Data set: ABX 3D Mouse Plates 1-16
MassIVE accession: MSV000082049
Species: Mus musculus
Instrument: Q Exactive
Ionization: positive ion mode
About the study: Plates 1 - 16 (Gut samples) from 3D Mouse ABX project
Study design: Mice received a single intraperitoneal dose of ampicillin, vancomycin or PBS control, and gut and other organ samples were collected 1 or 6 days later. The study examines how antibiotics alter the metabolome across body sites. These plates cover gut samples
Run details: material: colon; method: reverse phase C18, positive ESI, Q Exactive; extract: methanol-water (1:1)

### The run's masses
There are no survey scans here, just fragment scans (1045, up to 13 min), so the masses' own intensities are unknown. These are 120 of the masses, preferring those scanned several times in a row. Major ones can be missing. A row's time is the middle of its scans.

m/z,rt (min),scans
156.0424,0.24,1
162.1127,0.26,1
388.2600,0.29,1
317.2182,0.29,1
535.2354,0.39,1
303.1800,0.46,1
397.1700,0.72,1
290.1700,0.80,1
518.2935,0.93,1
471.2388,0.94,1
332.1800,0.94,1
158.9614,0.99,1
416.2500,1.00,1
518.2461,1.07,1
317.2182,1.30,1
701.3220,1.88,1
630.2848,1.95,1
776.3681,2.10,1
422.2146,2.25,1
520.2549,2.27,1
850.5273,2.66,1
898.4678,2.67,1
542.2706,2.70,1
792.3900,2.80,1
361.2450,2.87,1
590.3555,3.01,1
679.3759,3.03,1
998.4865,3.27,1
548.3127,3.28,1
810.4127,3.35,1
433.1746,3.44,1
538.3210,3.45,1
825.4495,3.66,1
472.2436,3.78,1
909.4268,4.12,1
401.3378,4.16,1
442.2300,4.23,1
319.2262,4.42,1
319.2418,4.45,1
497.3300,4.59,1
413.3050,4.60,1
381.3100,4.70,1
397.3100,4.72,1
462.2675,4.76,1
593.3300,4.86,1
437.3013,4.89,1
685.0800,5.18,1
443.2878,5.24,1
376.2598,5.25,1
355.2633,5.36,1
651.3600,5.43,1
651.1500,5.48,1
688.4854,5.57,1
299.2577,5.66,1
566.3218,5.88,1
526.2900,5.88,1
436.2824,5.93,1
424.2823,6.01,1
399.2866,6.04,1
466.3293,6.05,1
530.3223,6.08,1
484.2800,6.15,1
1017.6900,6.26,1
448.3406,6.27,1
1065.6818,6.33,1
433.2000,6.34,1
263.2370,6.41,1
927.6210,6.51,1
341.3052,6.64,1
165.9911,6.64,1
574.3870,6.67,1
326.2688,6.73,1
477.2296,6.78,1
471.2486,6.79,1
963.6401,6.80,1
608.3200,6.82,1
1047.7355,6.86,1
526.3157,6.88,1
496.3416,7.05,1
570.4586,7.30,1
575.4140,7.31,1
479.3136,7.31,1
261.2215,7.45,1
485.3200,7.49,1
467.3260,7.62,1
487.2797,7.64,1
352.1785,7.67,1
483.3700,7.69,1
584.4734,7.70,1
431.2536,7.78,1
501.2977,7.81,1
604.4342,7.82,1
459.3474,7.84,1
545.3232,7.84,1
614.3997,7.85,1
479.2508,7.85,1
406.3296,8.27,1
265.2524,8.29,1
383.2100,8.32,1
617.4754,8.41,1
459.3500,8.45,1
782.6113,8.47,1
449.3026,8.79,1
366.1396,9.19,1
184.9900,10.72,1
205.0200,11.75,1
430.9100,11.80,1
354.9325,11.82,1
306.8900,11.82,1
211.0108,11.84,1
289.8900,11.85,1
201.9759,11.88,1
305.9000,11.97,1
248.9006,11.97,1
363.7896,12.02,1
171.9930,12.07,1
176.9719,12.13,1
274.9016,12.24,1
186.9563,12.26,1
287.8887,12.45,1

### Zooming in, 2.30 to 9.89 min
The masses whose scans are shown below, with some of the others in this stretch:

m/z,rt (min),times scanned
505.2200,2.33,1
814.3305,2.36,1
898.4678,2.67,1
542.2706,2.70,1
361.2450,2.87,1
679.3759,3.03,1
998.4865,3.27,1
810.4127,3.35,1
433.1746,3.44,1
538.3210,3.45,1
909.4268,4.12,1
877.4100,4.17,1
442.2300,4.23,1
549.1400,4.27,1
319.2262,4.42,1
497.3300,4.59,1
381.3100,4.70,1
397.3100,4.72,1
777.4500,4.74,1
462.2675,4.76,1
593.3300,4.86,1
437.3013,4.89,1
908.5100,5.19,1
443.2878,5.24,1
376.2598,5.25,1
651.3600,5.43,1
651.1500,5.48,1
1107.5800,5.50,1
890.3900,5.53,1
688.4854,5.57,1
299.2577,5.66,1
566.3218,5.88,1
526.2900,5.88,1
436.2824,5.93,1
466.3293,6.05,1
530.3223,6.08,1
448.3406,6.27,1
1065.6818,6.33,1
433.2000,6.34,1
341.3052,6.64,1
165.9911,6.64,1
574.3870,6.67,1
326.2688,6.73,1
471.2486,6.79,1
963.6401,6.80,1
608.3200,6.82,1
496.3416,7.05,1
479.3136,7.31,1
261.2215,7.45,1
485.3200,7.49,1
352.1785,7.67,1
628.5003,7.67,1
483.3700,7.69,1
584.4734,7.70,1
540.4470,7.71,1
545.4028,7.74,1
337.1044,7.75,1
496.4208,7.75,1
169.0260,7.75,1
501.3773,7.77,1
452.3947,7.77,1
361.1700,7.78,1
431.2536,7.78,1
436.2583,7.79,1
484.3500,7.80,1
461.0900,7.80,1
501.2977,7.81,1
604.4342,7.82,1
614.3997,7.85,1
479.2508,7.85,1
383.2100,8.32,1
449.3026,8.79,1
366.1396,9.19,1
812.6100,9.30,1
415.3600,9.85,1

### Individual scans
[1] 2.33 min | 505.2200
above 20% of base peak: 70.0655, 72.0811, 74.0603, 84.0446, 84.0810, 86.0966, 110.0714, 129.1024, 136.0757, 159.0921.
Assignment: Low-mass fragments fit 159.0921 C10H11N2+, 129.1024 C6H13N2O+, 110.0714 C5H8N3+, 86.0966 C5H12N+, 84.0810 C5H10N+, 84.0446 C4H6NO+, 74.0603 C3H8NO+, 72.0811 C4H10N+, 70.0655 C4H8N+. Possible markers: 159.0921 (tryptophan immonium), 110.0714 (histidine immonium), 86.0966 (leucine or isoleucine immonium).

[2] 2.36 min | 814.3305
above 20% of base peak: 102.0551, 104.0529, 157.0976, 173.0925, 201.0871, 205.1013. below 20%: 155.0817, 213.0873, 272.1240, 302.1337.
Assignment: Low-mass fragments fit 173.0925 C7H13N2O3+, 157.0976 C7H13N2O2+, 155.0817 C7H11N2O2+, 102.0551 C4H8NO2+.

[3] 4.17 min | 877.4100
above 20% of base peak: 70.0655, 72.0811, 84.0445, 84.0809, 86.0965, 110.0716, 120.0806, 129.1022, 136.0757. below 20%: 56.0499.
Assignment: Low-mass fragments fit 120.0806 C8H10N+, 86.0965 C5H12N+, 84.0809 C5H10N+, 84.0445 C4H6NO+, 72.0811 C4H10N+, 70.0655 C4H8N+, 56.0499 C3H6N+. Possible markers: 120.0806 (phenylalanine immonium), 86.0965 (leucine or isoleucine immonium), 84.0809 (lysine or pipecolate immonium).

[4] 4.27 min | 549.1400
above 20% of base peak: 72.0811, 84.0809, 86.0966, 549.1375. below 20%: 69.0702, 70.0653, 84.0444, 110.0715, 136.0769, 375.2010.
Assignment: Low-mass fragments fit 110.0715 C5H8N3+, 86.0966 C5H12N+, 84.0809 C5H10N+, 84.0444 C4H6NO+, 72.0811 C4H10N+, 70.0653 C4H8N+, 69.0702 C5H9+. Possible markers: 86.0966 (leucine or isoleucine immonium), 84.0809 (lysine or pipecolate immonium), 70.0653 (proline immonium).

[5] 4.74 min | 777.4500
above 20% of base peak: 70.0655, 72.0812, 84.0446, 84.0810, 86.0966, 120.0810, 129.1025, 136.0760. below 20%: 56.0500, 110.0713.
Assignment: Low-mass fragments fit 136.0760 C8H10NO+, 129.1025 C6H13N2O+, 120.0810 C8H10N+, 110.0713 C5H8N3+, 86.0966 C5H12N+, 84.0810 C5H10N+, 84.0446 C4H6NO+, 72.0812 C4H10N+, 70.0655 C4H8N+, 56.0500 C3H6N+. Possible markers: 136.0760 (tyrosine immonium), 120.0810 (phenylalanine immonium), 110.0713 (histidine immonium).

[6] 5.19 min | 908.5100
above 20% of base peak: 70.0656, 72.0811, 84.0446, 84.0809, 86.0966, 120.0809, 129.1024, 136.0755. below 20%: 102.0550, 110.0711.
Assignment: Low-mass fragments fit 129.1024 C6H13N2O+, 120.0809 C8H10N+, 110.0711 C5H8N3+, 102.0550 C4H8NO2+, 86.0966 C5H12N+, 84.0809 C5H10N+, 84.0446 C4H6NO+, 72.0811 C4H10N+, 70.0656 C4H8N+. Possible markers: 120.0809 (phenylalanine immonium), 110.0711 (histidine immonium), 86.0966 (leucine or isoleucine immonium).

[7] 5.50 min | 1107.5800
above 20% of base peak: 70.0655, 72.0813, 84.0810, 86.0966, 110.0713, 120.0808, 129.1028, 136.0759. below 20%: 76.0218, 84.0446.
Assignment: Low-mass fragments fit 136.0759 C8H10NO+, 129.1028 C6H13N2O+, 120.0808 C8H10N+, 110.0713 C5H8N3+, 86.0966 C5H12N+, 84.0810 C5H10N+, 84.0446 C4H6NO+, 72.0813 C4H10N+, 70.0655 C4H8N+. Possible markers: 136.0759 (tyrosine immonium), 120.0808 (phenylalanine immonium), 110.0713 (histidine immonium).

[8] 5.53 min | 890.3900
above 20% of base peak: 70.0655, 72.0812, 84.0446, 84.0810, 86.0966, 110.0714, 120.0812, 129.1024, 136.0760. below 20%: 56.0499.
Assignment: Low-mass fragments fit 136.0760 C8H10NO+, 129.1024 C6H13N2O+, 120.0812 C8H10N+, 110.0714 C5H8N3+, 86.0966 C5H12N+, 84.0810 C5H10N+, 84.0446 C4H6NO+, 72.0812 C4H10N+, 70.0655 C4H8N+, 56.0499 C3H6N+. Possible markers: 136.0760 (tyrosine immonium), 120.0812 (phenylalanine immonium), 110.0714 (histidine immonium).

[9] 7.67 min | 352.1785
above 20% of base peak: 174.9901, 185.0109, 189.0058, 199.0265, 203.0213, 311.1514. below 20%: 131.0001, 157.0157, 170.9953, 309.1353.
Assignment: Reads as metal adduct ion. (p = 0.76)

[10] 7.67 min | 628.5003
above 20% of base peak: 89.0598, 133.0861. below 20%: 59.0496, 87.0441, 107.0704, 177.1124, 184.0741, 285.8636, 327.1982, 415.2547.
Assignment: Tentatively CCCCCCCCCCCCCCOCCOCCOCCOCCOCCOCCOCCOCCOCCO or a related isomer (C32H66O10, [M+NH4]+). (p = 0.66).
Annotated peaks: m/z 415.2547 C18H39O10+; m/z 177.1124 C8H17O4+; m/z 133.0861 C6H13O3+; m/z 89.0598 C4H9O2+; m/z 87.0441 C4H7O2+

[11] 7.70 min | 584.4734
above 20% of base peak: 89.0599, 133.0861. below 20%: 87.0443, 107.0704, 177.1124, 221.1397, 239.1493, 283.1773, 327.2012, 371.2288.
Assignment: Tentatively CCCCCCCCCCCCCCOCCOCCOCCOCCOCCOCCOCCOCCO or a related isomer (C30H62O9, [M+NH4]+). (p = 0.60).
Annotated peaks: m/z 371.2288 C16H35O9+; m/z 177.1124 C8H17O4+; m/z 133.0861 C6H13O3+; m/z 89.0599 C4H9O2+; m/z 87.0443 C4H7O2+

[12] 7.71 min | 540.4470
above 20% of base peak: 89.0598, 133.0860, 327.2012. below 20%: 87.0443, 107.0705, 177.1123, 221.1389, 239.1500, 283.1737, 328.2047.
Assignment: Tentatively CCCCCCCCCCCCCCOCCOCCOCCOCCOCCOCCOCCO or a related isomer (C28H58O8, [M+NH4]+). (p = 0.61). Class: Organooxygen compounds.
Annotated peaks: m/z 327.2012 C14H31O8+

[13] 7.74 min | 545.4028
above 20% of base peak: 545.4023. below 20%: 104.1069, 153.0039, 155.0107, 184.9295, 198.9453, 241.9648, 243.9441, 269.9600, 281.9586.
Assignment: Elutes with scan 12, and the two masses fit one molecule, C28H58O8, as [M+NH4]+ there and [M+Na]+ here. The ion is then C28H58NaO8+.

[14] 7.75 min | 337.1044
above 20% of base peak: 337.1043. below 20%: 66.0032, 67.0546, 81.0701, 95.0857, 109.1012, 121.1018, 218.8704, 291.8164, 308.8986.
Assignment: C18H18NaO5+; most likely C18H18O5 as [M+Na]+. No structure assigned. (p = 0.78).
Annotated peaks: m/z 337.1043 C18H18NaO5+ precursor; m/z 121.1018 C9H13+; m/z 109.1012 C8H13+; m/z 95.0857 C7H11+; m/z 81.0701 C6H9+; m/z 67.0546 C5H7+

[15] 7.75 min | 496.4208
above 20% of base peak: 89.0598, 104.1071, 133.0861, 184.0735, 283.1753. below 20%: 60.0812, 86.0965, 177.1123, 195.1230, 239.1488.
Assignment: Low-mass fragments fit 133.0861 C6H13O3+, 104.1071 C5H14NO+, 89.0598 C4H9O2+, 86.0965 C5H12N+. Possible markers: 133.0861 (polyethylene glycol unit), 104.1071 (choline), 89.0598 (polyethylene glycol unit).

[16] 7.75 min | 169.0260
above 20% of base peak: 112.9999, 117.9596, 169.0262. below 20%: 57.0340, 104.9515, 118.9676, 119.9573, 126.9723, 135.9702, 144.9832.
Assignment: C4H10O5P+; most likely C4H9O5P as [M+H]+. No structure assigned. A better scan would help confirm this. (p = 0.84).
Annotated peaks: m/z 169.0262 C4H10O5P+ precursor; m/z 112.9999 CH6O4P+ (C3H4O lost); m/z 57.0340 C3H5O+
Chance of each structure for C4H9O5P [M+H]+: methyl oxiran-2-ylmethyl hydrogen phosphate, COP(=O)(O)OCC1CO1 0.12; COP1(=O)OCC(O)CO1 0.03; not listed 0.85

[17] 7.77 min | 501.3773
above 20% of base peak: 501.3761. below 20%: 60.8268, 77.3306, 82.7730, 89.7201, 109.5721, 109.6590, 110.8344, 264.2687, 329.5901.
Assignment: Tentative composition C26H54NaO7+. This ion alone may not settle the call.

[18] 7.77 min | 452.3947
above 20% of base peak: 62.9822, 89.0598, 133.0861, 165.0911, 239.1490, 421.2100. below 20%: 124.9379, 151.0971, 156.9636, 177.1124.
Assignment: C24H54NO6+; most likely C24H50O6 as [M+NH4]+. No structure assigned. (p = 0.77).
Annotated peaks: m/z 239.1490 C10H23O6+; m/z 165.0911 C10H13O2+; m/z 151.0971 C6H15O4+
Chance of each structure for C24H50O6 [M+NH4]+: CCCCCCCCCCCCCCOCCOCCOCCOCCOCCO 0.47; not listed 0.53

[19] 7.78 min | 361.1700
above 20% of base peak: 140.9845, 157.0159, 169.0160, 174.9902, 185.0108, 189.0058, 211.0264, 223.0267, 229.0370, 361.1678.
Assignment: Reads as nickel adduct ion (NiC17H35O2S+). (p = 0.69)

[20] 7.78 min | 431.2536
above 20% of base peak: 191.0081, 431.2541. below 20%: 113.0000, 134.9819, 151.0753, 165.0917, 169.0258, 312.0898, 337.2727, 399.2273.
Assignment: C20H41NaO6P+; most likely C20H41O6P as [M+Na]+. No structure assigned. (p = 0.78).
Annotated peaks: m/z 431.2541 C20H41NaO6P+ precursor; m/z 399.2273 C19H37NaO5P+ (CH4O lost); m/z 337.2727 C19H38NaO3+ (CH3O3P lost); m/z 191.0081 C4H9NaO5P+; m/z 165.0917 C10H13O2+; m/z 151.0753 C9H11O2+; m/z 134.9819 CH5NaO4P+
Chance of each structure for C20H41O6P [M+Na]+: CCCCCCCCCCCCCCCC1OCC(COP(=O)(O)OC)O1 (in silico) 0.14; not listed 0.86

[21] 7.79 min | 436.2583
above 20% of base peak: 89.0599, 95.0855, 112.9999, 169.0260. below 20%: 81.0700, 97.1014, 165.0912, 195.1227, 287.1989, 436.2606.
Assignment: Low-mass fragments fit 97.1014 C7H13+, 95.0855 C7H11+, 89.0599 C4H9O2+, 81.0700 C6H9+. Possible markers: 89.0599 (polyethylene glycol unit).

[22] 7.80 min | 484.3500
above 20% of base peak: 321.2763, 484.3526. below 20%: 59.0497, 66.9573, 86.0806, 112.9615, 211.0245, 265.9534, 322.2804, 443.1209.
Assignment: Not annotated.

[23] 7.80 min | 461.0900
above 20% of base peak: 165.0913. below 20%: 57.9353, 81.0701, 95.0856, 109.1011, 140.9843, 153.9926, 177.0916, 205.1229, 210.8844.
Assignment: Low-mass fragments fit 109.1011 C8H13+, 95.0856 C7H11+, 81.0701 C6H9+.

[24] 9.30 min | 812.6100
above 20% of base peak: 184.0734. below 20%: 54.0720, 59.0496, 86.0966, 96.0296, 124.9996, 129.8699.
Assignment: Low-mass fragments fit 86.0966 C5H12N+, 59.0496 C3H7O+.

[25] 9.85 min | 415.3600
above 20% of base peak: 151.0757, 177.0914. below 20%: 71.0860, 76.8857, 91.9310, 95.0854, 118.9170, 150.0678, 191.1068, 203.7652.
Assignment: Tentative composition C28H47O2+. (p = 0.74).
Annotated peaks: m/z 191.1068 C12H15O2+; m/z 177.0914 C11H13O2+; m/z 151.0757 C9H11O2+; m/z 95.0854 C7H11+; m/z 71.0860 C5H11+
Chance of each structure for C28H46O2 [M+H]+: CC(C)=CCCC(C)CCCC(C)CCCC1(C)CCc2c(C)c(O)cc(C)c2O1 0.20; CC(=CCCC1(C)CCc2cc(O)c(C)c(C)c2O1)CCCC(C)CCCC(C)C 0.20; not listed 0.60

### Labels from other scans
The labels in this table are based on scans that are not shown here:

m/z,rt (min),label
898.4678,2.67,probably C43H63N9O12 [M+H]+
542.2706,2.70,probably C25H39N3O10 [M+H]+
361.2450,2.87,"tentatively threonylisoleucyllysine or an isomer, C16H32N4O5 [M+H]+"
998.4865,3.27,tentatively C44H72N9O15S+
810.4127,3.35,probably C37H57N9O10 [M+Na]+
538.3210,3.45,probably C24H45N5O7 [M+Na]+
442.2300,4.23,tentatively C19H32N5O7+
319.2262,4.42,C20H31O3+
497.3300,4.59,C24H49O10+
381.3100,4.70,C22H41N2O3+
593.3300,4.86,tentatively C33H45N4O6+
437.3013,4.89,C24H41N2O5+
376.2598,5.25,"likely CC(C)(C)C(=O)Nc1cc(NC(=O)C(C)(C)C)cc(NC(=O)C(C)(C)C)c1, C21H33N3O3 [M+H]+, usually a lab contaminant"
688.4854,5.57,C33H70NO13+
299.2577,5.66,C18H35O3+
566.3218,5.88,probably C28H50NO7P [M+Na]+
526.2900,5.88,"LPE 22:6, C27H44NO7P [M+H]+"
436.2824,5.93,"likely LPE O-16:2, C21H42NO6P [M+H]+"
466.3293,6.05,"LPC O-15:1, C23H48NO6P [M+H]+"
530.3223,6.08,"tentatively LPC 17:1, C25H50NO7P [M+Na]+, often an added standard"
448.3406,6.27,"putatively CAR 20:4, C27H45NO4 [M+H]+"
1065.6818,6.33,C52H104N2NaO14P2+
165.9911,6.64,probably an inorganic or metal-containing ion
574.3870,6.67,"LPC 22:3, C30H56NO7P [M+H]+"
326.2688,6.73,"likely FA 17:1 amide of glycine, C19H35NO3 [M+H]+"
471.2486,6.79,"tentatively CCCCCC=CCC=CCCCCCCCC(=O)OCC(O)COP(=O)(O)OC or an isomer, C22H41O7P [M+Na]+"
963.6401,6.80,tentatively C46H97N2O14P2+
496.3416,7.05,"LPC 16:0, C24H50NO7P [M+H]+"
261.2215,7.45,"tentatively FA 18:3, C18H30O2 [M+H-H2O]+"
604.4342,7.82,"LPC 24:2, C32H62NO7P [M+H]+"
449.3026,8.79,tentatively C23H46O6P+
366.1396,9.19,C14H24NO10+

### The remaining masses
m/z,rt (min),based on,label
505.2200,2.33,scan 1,unassigned
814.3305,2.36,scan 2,unassigned
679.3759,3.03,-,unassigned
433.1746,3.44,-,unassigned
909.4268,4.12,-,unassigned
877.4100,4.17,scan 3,unassigned
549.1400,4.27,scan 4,unassigned
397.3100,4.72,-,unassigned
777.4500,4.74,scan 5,unassigned
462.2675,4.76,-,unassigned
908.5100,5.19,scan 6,unassigned
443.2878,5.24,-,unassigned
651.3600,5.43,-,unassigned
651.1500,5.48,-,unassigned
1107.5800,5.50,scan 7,unassigned
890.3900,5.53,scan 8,unassigned
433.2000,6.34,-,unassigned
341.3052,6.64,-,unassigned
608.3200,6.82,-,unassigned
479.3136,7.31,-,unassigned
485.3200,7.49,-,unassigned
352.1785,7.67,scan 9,probably a metal adduct ion
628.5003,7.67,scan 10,"tentatively CCCCCCCCCCCCCCOCCOCCOCCOCCOCCOCCOCCOCCOCCO or an isomer, C32H66O10 [M+NH4]+, usually a lab contaminant"
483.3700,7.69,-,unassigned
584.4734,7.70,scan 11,"tentatively CCCCCCCCCCCCCCOCCOCCOCCOCCOCCOCCOCCOCCO or an isomer, C30H62O9 [M+NH4]+, usually a lab contaminant"
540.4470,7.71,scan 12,"tentatively CCCCCCCCCCCCCCOCCOCCOCCOCCOCCOCCOCCO or an isomer, C28H58O8 [M+NH4]+, usually a lab contaminant"
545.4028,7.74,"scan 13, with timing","probably [M+Na]+ of the molecule that gives 540.4470 (tentatively CCCCCCCCCCCCCCOCCOCCOCCOCCOCCOCCOCCO or an isomer), usually a lab contaminant"
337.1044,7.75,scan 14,probably C18H18O5 [M+Na]+
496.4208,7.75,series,"likely an ethoxylated polymer, in a series with steps of C2H4O"
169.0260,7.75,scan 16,probably C4H9O5P [M+H]+
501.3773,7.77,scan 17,tentatively C26H54NaO7+
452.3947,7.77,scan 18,"probably C24H50O6 [M+NH4]+, in a PEG-type series, so probably a contaminant"
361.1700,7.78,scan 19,probably a nickel adduct ion
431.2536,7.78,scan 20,probably C20H41O6P [M+Na]+
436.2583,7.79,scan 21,unassigned
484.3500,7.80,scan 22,unassigned
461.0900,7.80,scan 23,unassigned
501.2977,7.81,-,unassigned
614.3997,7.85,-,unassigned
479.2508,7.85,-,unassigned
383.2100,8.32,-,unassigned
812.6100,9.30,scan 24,unassigned
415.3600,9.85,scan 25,tentatively C28H47O2+

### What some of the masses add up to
- At 7.71 min, 2 masses probably come from one molecule, tentatively CCCCCCCCCCCCCCOCCOCCOCCOCCOCCOCCOCCO or an isomer (C28H58O8), usually a lab contaminant: 540.4470 [M+NH4]+ and 545.4028 [M+Na]+.